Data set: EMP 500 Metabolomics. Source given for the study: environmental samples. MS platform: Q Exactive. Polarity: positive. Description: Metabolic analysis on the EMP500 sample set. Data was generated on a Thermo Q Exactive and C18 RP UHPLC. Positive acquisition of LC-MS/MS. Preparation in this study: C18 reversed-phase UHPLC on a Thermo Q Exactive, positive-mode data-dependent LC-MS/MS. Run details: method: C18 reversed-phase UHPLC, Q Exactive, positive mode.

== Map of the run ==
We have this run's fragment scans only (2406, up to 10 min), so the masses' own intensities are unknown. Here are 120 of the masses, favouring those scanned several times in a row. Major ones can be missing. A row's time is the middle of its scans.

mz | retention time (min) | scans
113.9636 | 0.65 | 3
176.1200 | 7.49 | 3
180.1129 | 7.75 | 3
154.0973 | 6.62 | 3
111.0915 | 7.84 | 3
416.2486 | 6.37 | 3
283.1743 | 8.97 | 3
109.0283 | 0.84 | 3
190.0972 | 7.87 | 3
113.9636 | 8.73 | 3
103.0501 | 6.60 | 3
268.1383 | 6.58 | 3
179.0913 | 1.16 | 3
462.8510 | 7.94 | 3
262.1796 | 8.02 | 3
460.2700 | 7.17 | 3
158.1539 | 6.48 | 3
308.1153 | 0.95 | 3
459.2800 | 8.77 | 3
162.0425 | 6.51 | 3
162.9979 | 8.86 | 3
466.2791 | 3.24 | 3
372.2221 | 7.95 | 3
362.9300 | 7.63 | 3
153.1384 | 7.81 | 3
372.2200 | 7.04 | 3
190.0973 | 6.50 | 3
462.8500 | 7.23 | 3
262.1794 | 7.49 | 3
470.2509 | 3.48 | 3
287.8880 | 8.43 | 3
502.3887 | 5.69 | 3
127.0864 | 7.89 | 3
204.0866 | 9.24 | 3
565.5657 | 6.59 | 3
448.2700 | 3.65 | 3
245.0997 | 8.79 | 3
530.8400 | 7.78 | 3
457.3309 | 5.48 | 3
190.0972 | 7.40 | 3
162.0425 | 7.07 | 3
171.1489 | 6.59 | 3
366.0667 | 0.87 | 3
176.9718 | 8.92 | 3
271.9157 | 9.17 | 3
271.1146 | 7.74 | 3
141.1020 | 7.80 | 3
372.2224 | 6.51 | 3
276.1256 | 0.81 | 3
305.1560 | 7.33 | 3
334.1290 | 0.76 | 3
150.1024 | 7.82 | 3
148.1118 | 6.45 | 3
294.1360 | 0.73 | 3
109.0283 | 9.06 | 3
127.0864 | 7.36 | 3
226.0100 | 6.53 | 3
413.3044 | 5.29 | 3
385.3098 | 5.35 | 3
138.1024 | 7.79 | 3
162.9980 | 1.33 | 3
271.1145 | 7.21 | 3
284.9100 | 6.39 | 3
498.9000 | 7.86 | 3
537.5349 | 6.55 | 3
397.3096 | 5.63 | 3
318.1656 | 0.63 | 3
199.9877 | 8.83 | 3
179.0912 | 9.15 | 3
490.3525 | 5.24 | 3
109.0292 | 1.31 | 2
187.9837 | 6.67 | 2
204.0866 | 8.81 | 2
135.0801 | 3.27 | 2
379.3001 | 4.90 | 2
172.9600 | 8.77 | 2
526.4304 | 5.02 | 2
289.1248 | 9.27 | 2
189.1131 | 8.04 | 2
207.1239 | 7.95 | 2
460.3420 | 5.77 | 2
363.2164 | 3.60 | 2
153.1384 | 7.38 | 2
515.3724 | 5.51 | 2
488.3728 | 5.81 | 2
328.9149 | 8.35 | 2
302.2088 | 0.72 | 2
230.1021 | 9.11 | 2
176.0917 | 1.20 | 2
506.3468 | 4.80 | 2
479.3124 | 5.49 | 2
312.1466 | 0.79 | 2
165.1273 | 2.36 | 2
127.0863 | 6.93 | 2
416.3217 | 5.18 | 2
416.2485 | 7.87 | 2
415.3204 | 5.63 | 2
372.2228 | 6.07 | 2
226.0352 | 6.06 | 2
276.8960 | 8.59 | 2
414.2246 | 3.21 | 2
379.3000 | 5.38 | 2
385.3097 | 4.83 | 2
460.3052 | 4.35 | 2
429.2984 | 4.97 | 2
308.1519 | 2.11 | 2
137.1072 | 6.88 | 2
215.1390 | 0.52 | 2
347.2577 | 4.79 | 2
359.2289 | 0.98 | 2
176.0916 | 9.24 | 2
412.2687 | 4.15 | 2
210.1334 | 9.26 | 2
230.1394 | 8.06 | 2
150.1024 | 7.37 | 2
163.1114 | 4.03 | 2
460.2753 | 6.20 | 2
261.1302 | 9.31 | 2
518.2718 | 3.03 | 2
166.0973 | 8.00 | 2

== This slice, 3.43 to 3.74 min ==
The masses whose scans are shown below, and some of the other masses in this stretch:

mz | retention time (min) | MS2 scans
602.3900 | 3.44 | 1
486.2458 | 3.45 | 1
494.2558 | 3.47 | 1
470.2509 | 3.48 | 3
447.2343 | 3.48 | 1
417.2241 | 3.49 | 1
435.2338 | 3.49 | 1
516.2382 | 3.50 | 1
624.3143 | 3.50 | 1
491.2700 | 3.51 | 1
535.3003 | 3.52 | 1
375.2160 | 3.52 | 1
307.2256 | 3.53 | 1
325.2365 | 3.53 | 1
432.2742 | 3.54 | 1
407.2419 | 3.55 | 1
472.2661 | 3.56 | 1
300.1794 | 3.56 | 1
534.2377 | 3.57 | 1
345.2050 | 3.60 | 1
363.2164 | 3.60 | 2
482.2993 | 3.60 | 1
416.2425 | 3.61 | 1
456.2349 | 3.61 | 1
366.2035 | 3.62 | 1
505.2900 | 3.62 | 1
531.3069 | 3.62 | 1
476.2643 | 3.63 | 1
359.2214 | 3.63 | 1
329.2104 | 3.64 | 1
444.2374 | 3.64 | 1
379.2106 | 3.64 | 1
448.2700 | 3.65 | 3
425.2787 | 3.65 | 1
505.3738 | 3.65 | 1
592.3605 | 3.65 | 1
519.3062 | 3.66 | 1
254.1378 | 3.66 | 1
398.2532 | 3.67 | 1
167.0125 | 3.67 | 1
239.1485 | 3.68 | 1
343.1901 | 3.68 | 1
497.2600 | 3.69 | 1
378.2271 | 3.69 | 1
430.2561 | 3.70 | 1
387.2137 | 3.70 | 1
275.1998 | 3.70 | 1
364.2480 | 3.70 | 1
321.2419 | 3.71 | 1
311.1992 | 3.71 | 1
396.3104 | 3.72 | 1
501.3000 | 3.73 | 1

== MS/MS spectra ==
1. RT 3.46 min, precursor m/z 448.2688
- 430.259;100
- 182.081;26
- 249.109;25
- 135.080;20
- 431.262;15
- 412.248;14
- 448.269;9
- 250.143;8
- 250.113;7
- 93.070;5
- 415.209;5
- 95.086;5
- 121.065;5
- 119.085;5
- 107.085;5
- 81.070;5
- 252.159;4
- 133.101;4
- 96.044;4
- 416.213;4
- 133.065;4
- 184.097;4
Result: Ion formula C25H38NO6+; adduct and structure open.
Peak formulas, by exact mass:
- m/z 81.070 C6H9+
- m/z 93.070 C7H9+
- m/z 95.086 C7H11+
- m/z 107.085 C8H11+
- m/z 119.085 C9H11+
- m/z 121.065 C8H9O+
- m/z 135.080 C9H11O+
- m/z 182.081 C9H12NO3+
- m/z 250.143 C14H20NO3+
- m/z 252.159 C14H22NO3+
- m/z 412.248 C25H34NO4+ (2 H2O lost)
- m/z 430.259 C25H36NO5+ (H2O lost)
- m/z 448.269 C25H38NO6+ (precursor)

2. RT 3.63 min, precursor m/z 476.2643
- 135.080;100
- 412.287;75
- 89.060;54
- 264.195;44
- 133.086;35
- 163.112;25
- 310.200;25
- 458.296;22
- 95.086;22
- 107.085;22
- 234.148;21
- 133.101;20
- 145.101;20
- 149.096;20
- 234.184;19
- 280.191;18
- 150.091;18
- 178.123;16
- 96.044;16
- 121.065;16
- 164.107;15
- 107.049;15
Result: Likely formula C26H37NO7 ([M+H]+, ion C26H38NO7+). A better scan would help confirm this.
Peak formulas, by exact mass:
- m/z 95.086 C7H11+
- m/z 96.044 C5H6NO+
- m/z 107.049 C7H7O+
- m/z 107.085 C8H11+
- m/z 121.065 C8H9O+
- m/z 133.101 C10H13+
- m/z 135.080 C9H11O+
- m/z 145.101 C11H13+
- m/z 149.096 C10H13O+
- m/z 150.091 C9H12NO+
- m/z 163.112 C11H15O+
- m/z 164.107 C10H14NO+
- m/z 178.123 C11H16NO+
- m/z 234.148 C14H20NO2+
- m/z 234.184 C15H24NO+
- m/z 264.195 C16H26NO2+
- m/z 280.191 C16H26NO3+
- m/z 310.200 C17H28NO4+

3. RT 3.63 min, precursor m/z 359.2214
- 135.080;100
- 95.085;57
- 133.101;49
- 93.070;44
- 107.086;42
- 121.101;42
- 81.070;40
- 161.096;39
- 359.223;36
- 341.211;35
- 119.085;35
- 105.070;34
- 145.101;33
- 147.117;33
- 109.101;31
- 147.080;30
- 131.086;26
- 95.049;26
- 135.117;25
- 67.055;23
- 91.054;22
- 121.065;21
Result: Ion formula C22H31O4+; adduct and structure open.
Peak formulas, by exact mass:
- m/z 67.055 C5H7+
- m/z 81.070 C6H9+
- m/z 91.054 C7H7+
- m/z 93.070 C7H9+
- m/z 95.049 C6H7O+
- m/z 95.085 C7H11+
- m/z 105.070 C8H9+
- m/z 107.086 C8H11+
- m/z 109.101 C8H13+
- m/z 119.085 C9H11+
- m/z 121.065 C8H9O+
- m/z 121.101 C9H13+
- m/z 131.086 C10H11+
- m/z 133.101 C10H13+
- m/z 135.080 C9H11O+
- m/z 135.117 C10H15+
- m/z 145.101 C11H13+
- m/z 147.080 C10H11O+
- m/z 147.117 C11H15+
- m/z 161.096 C11H13O+
- m/z 341.211 C22H29O3+ (H2O lost)
- m/z 359.223 C22H31O4+ (precursor)

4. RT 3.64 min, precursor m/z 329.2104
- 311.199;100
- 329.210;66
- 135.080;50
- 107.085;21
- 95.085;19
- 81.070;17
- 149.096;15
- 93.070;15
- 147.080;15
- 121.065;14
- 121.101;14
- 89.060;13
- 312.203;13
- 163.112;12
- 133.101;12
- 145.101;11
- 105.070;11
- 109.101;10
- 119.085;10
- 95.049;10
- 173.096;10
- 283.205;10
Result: Ion formula C21H29O3+; adduct and structure open.
Peak formulas, by exact mass:
- m/z 81.070 C6H9+
- m/z 93.070 C7H9+
- m/z 95.049 C6H7O+
- m/z 95.085 C7H11+
- m/z 105.070 C8H9+
- m/z 107.085 C8H11+
- m/z 109.101 C8H13+
- m/z 119.085 C9H11+
- m/z 121.065 C8H9O+
- m/z 121.101 C9H13+
- m/z 133.101 C10H13+
- m/z 135.080 C9H11O+
- m/z 145.101 C11H13+
- m/z 147.080 C10H11O+
- m/z 149.096 C10H13O+
- m/z 163.112 C11H15O+
- m/z 173.096 C12H13O+
- m/z 283.205 C20H27O+ (CH2O2 lost)
- m/z 311.199 C21H27O2+ (H2O lost)
- m/z 329.210 C21H29O3+ (precursor)

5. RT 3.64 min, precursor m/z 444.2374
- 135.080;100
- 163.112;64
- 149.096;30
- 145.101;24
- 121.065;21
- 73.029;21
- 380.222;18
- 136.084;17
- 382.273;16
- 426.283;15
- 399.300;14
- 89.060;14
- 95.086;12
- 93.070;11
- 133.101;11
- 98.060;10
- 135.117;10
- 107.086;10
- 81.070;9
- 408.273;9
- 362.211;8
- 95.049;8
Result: Ion formula C25H34NO6+; adduct and structure open. A better scan would help confirm this.
Peak formulas, by exact mass:
- m/z 73.029 C3H5O2+
- m/z 81.070 C6H9+
- m/z 93.070 C7H9+
- m/z 95.049 C6H7O+
- m/z 95.086 C7H11+
- m/z 98.060 C5H8NO+
- m/z 107.086 C8H11+
- m/z 121.065 C8H9O+
- m/z 133.101 C10H13+
- m/z 135.080 C9H11O+
- m/z 135.117 C10H15+
- m/z 145.101 C11H13+
- m/z 149.096 C10H13O+
- m/z 163.112 C11H15O+
- m/z 362.211 C24H28NO2+
- m/z 380.222 C24H30NO3+ (CH2O2 + H2O lost)

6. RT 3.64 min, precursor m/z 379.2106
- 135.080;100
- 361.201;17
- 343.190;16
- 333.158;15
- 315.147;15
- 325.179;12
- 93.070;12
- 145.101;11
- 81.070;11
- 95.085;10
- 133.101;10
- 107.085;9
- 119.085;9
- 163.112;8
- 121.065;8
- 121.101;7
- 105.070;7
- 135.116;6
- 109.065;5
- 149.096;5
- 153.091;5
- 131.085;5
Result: Likely formula C21H30O6 ([M+H]+, ion C21H31O6+).
Peak formulas, by exact mass:
- m/z 81.070 C6H9+
- m/z 93.070 C7H9+
- m/z 95.085 C7H11+
- m/z 105.070 C8H9+
- m/z 107.085 C8H11+
- m/z 109.065 C7H9O+
- m/z 119.085 C9H11+
- m/z 121.065 C8H9O+
- m/z 121.101 C9H13+
- m/z 131.085 C10H11+
- m/z 133.101 C10H13+
- m/z 135.080 C9H11O+
- m/z 135.116 C10H15+
- m/z 145.101 C11H13+
- m/z 149.096 C10H13O+
- m/z 153.091 C9H13O2+
- m/z 163.112 C11H15O+
- m/z 325.179 C21H25O3+ (3 H2O lost)
- m/z 343.190 C21H27O4+ (2 H2O lost)
- m/z 361.201 C21H29O5+ (H2O lost)

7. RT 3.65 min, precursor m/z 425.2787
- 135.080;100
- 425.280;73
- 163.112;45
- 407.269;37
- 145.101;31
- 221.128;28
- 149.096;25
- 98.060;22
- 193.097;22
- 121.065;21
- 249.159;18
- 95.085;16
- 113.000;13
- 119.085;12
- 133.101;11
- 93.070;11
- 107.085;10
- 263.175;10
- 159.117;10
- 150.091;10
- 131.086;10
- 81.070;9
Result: Ion formula C26H37N2O3+; adduct and structure open.
Peak formulas, by exact mass:
- m/z 81.070 C6H9+
- m/z 93.070 C7H9+
- m/z 95.085 C7H11+
- m/z 98.060 C5H8NO+
- m/z 107.085 C8H11+
- m/z 119.085 C9H11+
- m/z 121.065 C8H9O+
- m/z 131.086 C10H11+
- m/z 133.101 C10H13+
- m/z 135.080 C9H11O+
- m/z 145.101 C11H13+
- m/z 149.096 C10H13O+
- m/z 150.091 C9H12NO+
- m/z 159.117 C12H15+
- m/z 163.112 C11H15O+
- m/z 193.097 C10H13N2O2+
- m/z 221.128 C12H17N2O2+
- m/z 249.159 C14H21N2O2+
- m/z 263.175 C15H23N2O2+
- m/z 407.269 C26H35N2O2+ (H2O lost)
- m/z 425.280 C26H37N2O3+ (precursor)

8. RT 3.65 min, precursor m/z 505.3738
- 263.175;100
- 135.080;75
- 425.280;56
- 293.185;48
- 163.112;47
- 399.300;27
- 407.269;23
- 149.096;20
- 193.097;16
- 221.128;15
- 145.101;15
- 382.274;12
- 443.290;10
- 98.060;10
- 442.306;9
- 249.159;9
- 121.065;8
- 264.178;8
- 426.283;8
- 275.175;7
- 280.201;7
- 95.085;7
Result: Best ion formula, uncertain: C27H53O8+. A better scan would help confirm this. Much of the strong signal is not assigned to this ion.

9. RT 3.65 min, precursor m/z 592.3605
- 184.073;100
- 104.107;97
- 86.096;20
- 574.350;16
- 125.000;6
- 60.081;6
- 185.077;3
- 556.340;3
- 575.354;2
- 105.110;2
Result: Best ion formula, uncertain: C29H55NO9P+.
Peak formulas, by exact mass:
- m/z 60.081 C3H10N+
- m/z 86.096 C5H12N+
- m/z 104.107 C5H14NO+
- m/z 125.000 C2H6O4P+
- m/z 184.073 C5H15NO4P+
- m/z 574.350 C29H53NO8P+ (H2O lost)

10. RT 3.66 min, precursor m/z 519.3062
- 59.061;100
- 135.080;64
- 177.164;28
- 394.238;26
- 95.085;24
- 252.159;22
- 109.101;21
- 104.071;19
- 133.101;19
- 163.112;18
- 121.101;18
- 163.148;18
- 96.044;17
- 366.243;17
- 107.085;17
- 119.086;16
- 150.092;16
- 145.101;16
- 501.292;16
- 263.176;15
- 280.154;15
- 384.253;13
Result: Formula candidates: C28H43N2O7+, score 0.81. If right, neutral C28H42N2O7, [M+H]+. Under C28H43N2O7+: fragment formulas: 394.238 C25H32NO3+, 384.253 C24H34NO3+, 366.243 C24H32NO2+, 280.154 C15H22NO4+, 263.176 C15H23N2O2+, 252.159 C14H22NO3+, 177.164 C13H21+, 163.148 C12H19+, 163.112 C11H15O+, 150.092 C9H12NO+, 145.101 C11H13+, 135.080 C9H11O+, 133.101 C10H13+, 121.101 C9H13+, 119.086 C9H11+, 109.101 C8H13+, 107.085 C8H11+, 104.071 C4H10NO2+, 96.044 C5H6NO+, 95.085 C7H11+, 59.061 C2H7N2+. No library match.

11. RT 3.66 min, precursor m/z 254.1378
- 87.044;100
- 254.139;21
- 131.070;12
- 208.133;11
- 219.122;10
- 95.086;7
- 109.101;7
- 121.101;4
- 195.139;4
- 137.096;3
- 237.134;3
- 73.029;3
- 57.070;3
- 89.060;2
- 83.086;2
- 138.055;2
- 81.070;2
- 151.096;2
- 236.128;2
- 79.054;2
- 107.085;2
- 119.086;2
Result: Likely formula C13H19NO4 ([M+H]+, ion C13H20NO4+).
Peak formulas, by exact mass:
- m/z 87.044 C4H7O2+
- m/z 95.086 C7H11+
- m/z 109.101 C8H13+
- m/z 131.070 C6H11O3+
- m/z 208.133 C12H18NO2+ (CH2O2 lost)
- m/z 254.139 C13H20NO4+ (precursor)

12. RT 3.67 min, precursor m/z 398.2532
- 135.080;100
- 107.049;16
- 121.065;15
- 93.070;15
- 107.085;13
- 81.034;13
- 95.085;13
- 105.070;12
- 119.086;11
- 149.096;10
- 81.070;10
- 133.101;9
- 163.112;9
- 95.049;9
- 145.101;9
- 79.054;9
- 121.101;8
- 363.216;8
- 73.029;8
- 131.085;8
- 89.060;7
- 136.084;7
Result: Likely formula C21H32O6 ([M+NH4]+, ion C21H36NO6+).
Peak formulas, by exact mass:
- m/z 73.029 C3H5O2+
- m/z 79.054 C6H7+
- m/z 81.034 C5H5O+
- m/z 81.070 C6H9+
- m/z 93.070 C7H9+
- m/z 95.049 C6H7O+
- m/z 95.085 C7H11+
- m/z 105.070 C8H9+
- m/z 107.049 C7H7O+
- m/z 107.085 C8H11+
- m/z 119.086 C9H11+
- m/z 121.065 C8H9O+
- m/z 121.101 C9H13+
- m/z 131.085 C10H11+
- m/z 133.101 C10H13+
- m/z 135.080 C9H11O+
- m/z 145.101 C11H13+
- m/z 149.096 C10H13O+
- m/z 163.112 C11H15O+
- m/z 363.216 C21H31O5+ (H2O + NH3 lost)

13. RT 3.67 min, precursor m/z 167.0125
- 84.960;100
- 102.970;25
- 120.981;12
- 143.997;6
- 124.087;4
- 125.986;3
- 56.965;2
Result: Reads as inorganic or metal-containing ion.

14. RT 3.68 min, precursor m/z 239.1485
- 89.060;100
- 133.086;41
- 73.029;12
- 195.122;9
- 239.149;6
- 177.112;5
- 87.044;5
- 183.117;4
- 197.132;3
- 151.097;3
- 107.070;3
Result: Ion formula C10H23O6+; adduct and structure open.
Peak formulas, by exact mass:
- m/z 73.029 C3H5O2+
- m/z 87.044 C4H7O2+
- m/z 89.060 C4H9O2+
- m/z 133.086 C6H13O3+
- m/z 177.112 C8H17O4+ (C2H6O2 lost)
- m/z 195.122 C8H19O5+ (C2H4O lost)
- m/z 239.149 C10H23O6+ (precursor)

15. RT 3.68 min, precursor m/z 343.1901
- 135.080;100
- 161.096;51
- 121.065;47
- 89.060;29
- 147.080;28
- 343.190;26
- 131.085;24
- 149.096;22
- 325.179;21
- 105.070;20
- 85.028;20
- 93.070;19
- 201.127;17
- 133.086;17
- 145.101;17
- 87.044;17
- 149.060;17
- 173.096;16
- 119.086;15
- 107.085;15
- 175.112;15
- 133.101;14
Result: Comes out with scan 6, and the two masses fit one molecule, C21H30O6, as [M+H]+ there and [M+H-2H2O]+ here. So this ion is probably C21H27O4+.
Peak formulas, by exact mass:
- m/z 85.028 C4H5O2+
- m/z 87.044 C4H7O2+
- m/z 93.070 C7H9+
- m/z 105.070 C8H9+
- m/z 107.085 C8H11+
- m/z 119.086 C9H11+
- m/z 121.065 C8H9O+
- m/z 131.085 C10H11+
- m/z 133.101 C10H13+
- m/z 135.080 C9H11O+
- m/z 145.101 C11H13+
- m/z 147.080 C10H11O+
- m/z 149.060 C9H9O2+
- m/z 149.096 C10H13O+
- m/z 161.096 C11H13O+
- m/z 173.096 C12H13O+
- m/z 175.112 C12H15O+
- m/z 201.127 C14H17O+
- m/z 325.179 C21H25O3+ (H2O lost)
- m/z 343.190 C21H27O4+ (precursor)

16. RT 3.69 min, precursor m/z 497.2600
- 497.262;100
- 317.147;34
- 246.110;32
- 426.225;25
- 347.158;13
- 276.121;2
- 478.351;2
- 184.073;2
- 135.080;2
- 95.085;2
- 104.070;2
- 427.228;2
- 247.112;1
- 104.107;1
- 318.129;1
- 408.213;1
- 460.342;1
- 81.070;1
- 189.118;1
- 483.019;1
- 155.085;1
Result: Formula candidates: C23H37N4O8+, score 0.09. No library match.

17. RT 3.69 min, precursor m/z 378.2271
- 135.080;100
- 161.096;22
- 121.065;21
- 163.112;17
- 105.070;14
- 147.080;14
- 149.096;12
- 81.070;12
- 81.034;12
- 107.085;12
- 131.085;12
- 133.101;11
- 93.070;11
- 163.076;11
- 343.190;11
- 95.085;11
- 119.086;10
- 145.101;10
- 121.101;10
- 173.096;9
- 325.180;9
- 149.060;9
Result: Likely formula C21H28O5 ([M+NH4]+, ion C21H32NO5+).
Peak formulas, by exact mass:
- m/z 81.034 C5H5O+
- m/z 81.070 C6H9+
- m/z 93.070 C7H9+
- m/z 95.085 C7H11+
- m/z 105.070 C8H9+
- m/z 107.085 C8H11+
- m/z 119.086 C9H11+
- m/z 121.065 C8H9O+
- m/z 121.101 C9H13+
- m/z 131.085 C10H11+
- m/z 133.101 C10H13+
- m/z 135.080 C9H11O+
- m/z 145.101 C11H13+
- m/z 147.080 C10H11O+
- m/z 149.060 C9H9O2+
- m/z 149.096 C10H13O+
- m/z 161.096 C11H13O+
- m/z 163.076 C10H11O2+
- m/z 163.112 C11H15O+
- m/z 173.096 C12H13O+
- m/z 325.180 C21H25O3+ (2 H2O + NH3 lost)
- m/z 343.190 C21H27O4+ (H2O + NH3 lost)

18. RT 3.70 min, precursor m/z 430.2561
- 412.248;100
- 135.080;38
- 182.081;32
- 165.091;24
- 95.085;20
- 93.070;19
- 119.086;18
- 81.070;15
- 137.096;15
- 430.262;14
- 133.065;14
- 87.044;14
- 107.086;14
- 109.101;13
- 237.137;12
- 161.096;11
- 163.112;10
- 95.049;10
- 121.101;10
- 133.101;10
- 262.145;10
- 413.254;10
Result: Likely formula C25H35NO5 ([M+H]+, ion C25H36NO5+).
Peak formulas, by exact mass:
- m/z 81.070 C6H9+
- m/z 87.044 C4H7O2+
- m/z 93.070 C7H9+
- m/z 95.049 C6H7O+
- m/z 95.085 C7H11+
- m/z 107.086 C8H11+
- m/z 109.101 C8H13+
- m/z 119.086 C9H11+
- m/z 121.101 C9H13+
- m/z 133.065 C9H9O+
- m/z 133.101 C10H13+
- m/z 135.080 C9H11O+
- m/z 137.096 C9H13O+
- m/z 161.096 C11H13O+
- m/z 163.112 C11H15O+
- m/z 165.091 C10H13O2+
- m/z 182.081 C9H12NO3+
- m/z 412.248 C25H34NO4+ (H2O lost)
- m/z 430.262 C25H36NO5+ (precursor)

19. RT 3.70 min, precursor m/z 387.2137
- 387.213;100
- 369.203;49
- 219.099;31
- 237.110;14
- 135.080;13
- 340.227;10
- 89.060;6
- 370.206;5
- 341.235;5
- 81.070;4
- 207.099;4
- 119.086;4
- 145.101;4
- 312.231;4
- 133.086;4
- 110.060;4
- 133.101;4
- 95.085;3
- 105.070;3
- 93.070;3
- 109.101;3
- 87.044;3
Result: Best ion formula, uncertain: C21H32NaO5+. A better scan would help confirm this.
Peak formulas, by exact mass:
- m/z 81.070 C6H9+
- m/z 87.044 C4H7O2+
- m/z 93.070 C7H9+
- m/z 95.085 C7H11+
- m/z 105.070 C8H9+
- m/z 109.101 C8H13+
- m/z 119.086 C9H11+
- m/z 133.101 C10H13+
- m/z 135.080 C9H11O+
- m/z 145.101 C11H13+
- m/z 207.099 C10H16NaO3+
- m/z 219.099 C11H16NaO3+
- m/z 237.110 C11H18NaO4+
- m/z 369.203 C21H30NaO4+ (H2O lost)
- m/z 387.213 C21H32NaO5+ (precursor)

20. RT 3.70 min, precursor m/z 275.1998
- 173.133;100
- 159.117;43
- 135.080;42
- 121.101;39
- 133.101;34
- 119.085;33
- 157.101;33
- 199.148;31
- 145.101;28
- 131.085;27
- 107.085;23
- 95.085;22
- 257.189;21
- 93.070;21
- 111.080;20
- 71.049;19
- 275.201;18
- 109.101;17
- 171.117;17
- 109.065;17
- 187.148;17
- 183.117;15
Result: Ion formula C18H27O2+; adduct and structure open.
Peak formulas, by exact mass:
- m/z 71.049 C4H7O+
- m/z 93.070 C7H9+
- m/z 95.085 C7H11+
- m/z 107.085 C8H11+
- m/z 109.065 C7H9O+
- m/z 109.101 C8H13+
- m/z 111.080 C7H11O+
- m/z 119.085 C9H11+
- m/z 121.101 C9H13+
- m/z 131.085 C10H11+
- m/z 133.101 C10H13+
- m/z 135.080 C9H11O+
- m/z 145.101 C11H13+
- m/z 157.101 C12H13+
- m/z 159.117 C12H15+
- m/z 171.117 C13H15+
- m/z 173.133 C13H17+
- m/z 187.148 C14H19+ (C4H8O2 lost)
- m/z 199.148 C15H19+ (C3H8O2 lost)
- m/z 257.189 C18H25O+ (H2O lost)
- m/z 275.201 C18H27O2+ (precursor)

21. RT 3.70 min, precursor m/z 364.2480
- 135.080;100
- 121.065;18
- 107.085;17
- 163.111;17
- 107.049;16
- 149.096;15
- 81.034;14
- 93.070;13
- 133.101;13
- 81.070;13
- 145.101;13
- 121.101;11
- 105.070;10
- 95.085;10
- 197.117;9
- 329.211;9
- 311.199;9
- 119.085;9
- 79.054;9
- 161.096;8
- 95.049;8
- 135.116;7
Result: Ion formula C21H34NO4+; adduct and structure open.
Peak formulas, by exact mass:
- m/z 79.054 C6H7+
- m/z 81.034 C5H5O+
- m/z 81.070 C6H9+
- m/z 93.070 C7H9+
- m/z 95.049 C6H7O+
- m/z 95.085 C7H11+
- m/z 105.070 C8H9+
- m/z 107.049 C7H7O+
- m/z 107.085 C8H11+
- m/z 119.085 C9H11+
- m/z 121.065 C8H9O+
- m/z 121.101 C9H13+
- m/z 133.101 C10H13+
- m/z 135.080 C9H11O+
- m/z 135.116 C10H15+
- m/z 145.101 C11H13+
- m/z 149.096 C10H13O+
- m/z 161.096 C11H13O+
- m/z 163.111 C11H15O+
- m/z 197.117 C11H17O3+
- m/z 329.211 C21H29O3+ (H2O + NH3 lost)

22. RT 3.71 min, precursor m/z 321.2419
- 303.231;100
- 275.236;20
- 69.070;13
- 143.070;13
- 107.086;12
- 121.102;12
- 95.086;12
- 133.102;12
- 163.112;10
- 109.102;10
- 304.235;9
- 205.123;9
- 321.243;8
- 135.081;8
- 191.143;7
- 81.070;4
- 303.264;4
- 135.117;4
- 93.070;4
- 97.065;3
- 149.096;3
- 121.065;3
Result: [M+H]+ of C20H32O3; a weak lead is 12,15-Epoxy-13,14-dimethyloctadeca-12,14,16-trienoic acid, CC=Cc1oc(CCCCCCCCCCC(=O)O)c(C)c1C or something close to it.
Peak formulas, by exact mass:
- m/z 69.070 C5H9+
- m/z 81.070 C6H9+
- m/z 95.086 C7H11+
- m/z 107.086 C8H11+
- m/z 109.102 C8H13+
- m/z 121.102 C9H13+
- m/z 133.102 C10H13+
- m/z 135.081 C9H11O+
- m/z 135.117 C10H15+
- m/z 143.070 C7H11O3+
- m/z 163.112 C11H15O+
- m/z 191.143 C13H19O+
- m/z 205.123 C13H17O2+
- m/z 275.236 C19H31O+ (CH2O2 lost)
- m/z 303.231 C20H31O2+ (H2O lost)
- m/z 321.243 C20H33O3+ (precursor)

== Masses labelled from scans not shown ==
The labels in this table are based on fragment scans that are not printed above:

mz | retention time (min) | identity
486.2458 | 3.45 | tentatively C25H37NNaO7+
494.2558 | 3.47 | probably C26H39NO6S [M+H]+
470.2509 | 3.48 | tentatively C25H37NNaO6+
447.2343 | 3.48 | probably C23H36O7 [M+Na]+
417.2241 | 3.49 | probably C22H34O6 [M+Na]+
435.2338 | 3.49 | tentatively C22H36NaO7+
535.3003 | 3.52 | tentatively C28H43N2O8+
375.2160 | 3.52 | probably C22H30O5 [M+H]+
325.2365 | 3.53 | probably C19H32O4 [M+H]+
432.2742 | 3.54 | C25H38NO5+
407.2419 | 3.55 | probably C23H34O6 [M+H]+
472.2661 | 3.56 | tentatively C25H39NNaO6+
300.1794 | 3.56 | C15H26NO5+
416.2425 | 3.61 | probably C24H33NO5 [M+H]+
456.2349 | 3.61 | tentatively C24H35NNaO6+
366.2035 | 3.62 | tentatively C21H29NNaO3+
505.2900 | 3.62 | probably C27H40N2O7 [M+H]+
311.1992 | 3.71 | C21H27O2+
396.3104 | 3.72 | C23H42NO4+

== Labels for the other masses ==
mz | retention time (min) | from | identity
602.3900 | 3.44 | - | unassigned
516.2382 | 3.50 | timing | probably [M+Na]+ of the molecule that gives 494.2558 (C26H39NO6S)
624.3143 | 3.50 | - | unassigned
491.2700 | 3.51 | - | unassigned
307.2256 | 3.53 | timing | probably [M+H-H2O]+ of the molecule that gives 325.2365 (C19H32O4)
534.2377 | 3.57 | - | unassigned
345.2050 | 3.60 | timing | probably [M+H-2H2O]+ of the molecule that gives 398.2532 (C21H32O6)
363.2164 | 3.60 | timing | probably [M+H-H2O]+ of the molecule that gives 398.2532 (C21H32O6)
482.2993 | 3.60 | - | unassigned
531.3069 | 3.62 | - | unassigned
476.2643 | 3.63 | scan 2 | probably C26H37NO7 [M+H]+
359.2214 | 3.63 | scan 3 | C22H31O4+
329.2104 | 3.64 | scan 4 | C21H29O3+
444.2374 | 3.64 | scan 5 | probably C25H34NO6+
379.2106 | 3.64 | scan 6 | probably C21H30O6 [M+H]+
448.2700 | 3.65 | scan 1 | C25H38NO6+
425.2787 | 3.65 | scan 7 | C26H37N2O3+
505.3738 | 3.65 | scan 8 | tentatively C27H53O8+ (the spectrum may be mixed)
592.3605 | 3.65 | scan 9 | tentatively C29H55NO9P+
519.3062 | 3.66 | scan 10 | unassigned
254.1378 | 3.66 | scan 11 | probably C13H19NO4 [M+H]+
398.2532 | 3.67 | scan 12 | probably C21H32O6 [M+NH4]+
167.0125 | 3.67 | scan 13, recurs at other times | probably an inorganic or metal-containing ion (perhaps background, or a peak's tail)
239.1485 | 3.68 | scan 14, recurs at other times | C10H23O6+ (perhaps background, or a peak's tail)
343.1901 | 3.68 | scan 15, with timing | probably [M+H-H2O]+ of the molecule that gives 378.2271 (C21H28O5)
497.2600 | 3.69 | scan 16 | unassigned
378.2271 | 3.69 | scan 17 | probably C21H28O5 [M+NH4]+
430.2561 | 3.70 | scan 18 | probably C25H35NO5 [M+H]+
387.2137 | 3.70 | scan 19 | tentatively C21H32NaO5+
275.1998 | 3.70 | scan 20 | C18H27O2+
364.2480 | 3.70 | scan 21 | C21H34NO4+
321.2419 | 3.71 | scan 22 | tentatively 12,15-Epoxy-13,14-dimethyloctadeca-12,14,16-trienoic acid or an isomer, C20H32O3 [M+H]+
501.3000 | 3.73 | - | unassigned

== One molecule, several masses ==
- At 3.47 min, 2 masses probably come from one molecule, C26H39NO6S: 494.2558 [M+H]+ and 516.2382 [M+Na]+.
- At 3.53 min, 2 masses probably come from one molecule, C19H32O4: 325.2365 [M+H]+ and 307.2256 [M+H-H2O]+.
- At 3.67 min, 3 masses probably come from one molecule, C21H32O6: 398.2532 [M+NH4]+, 363.2164 [M+H-H2O]+ and 345.2050 [M+H-2H2O]+.
- At 3.69 min, 2 masses probably come from one molecule, C21H28O5: 378.2271 [M+NH4]+ and 343.1901 [M+H-H2O]+.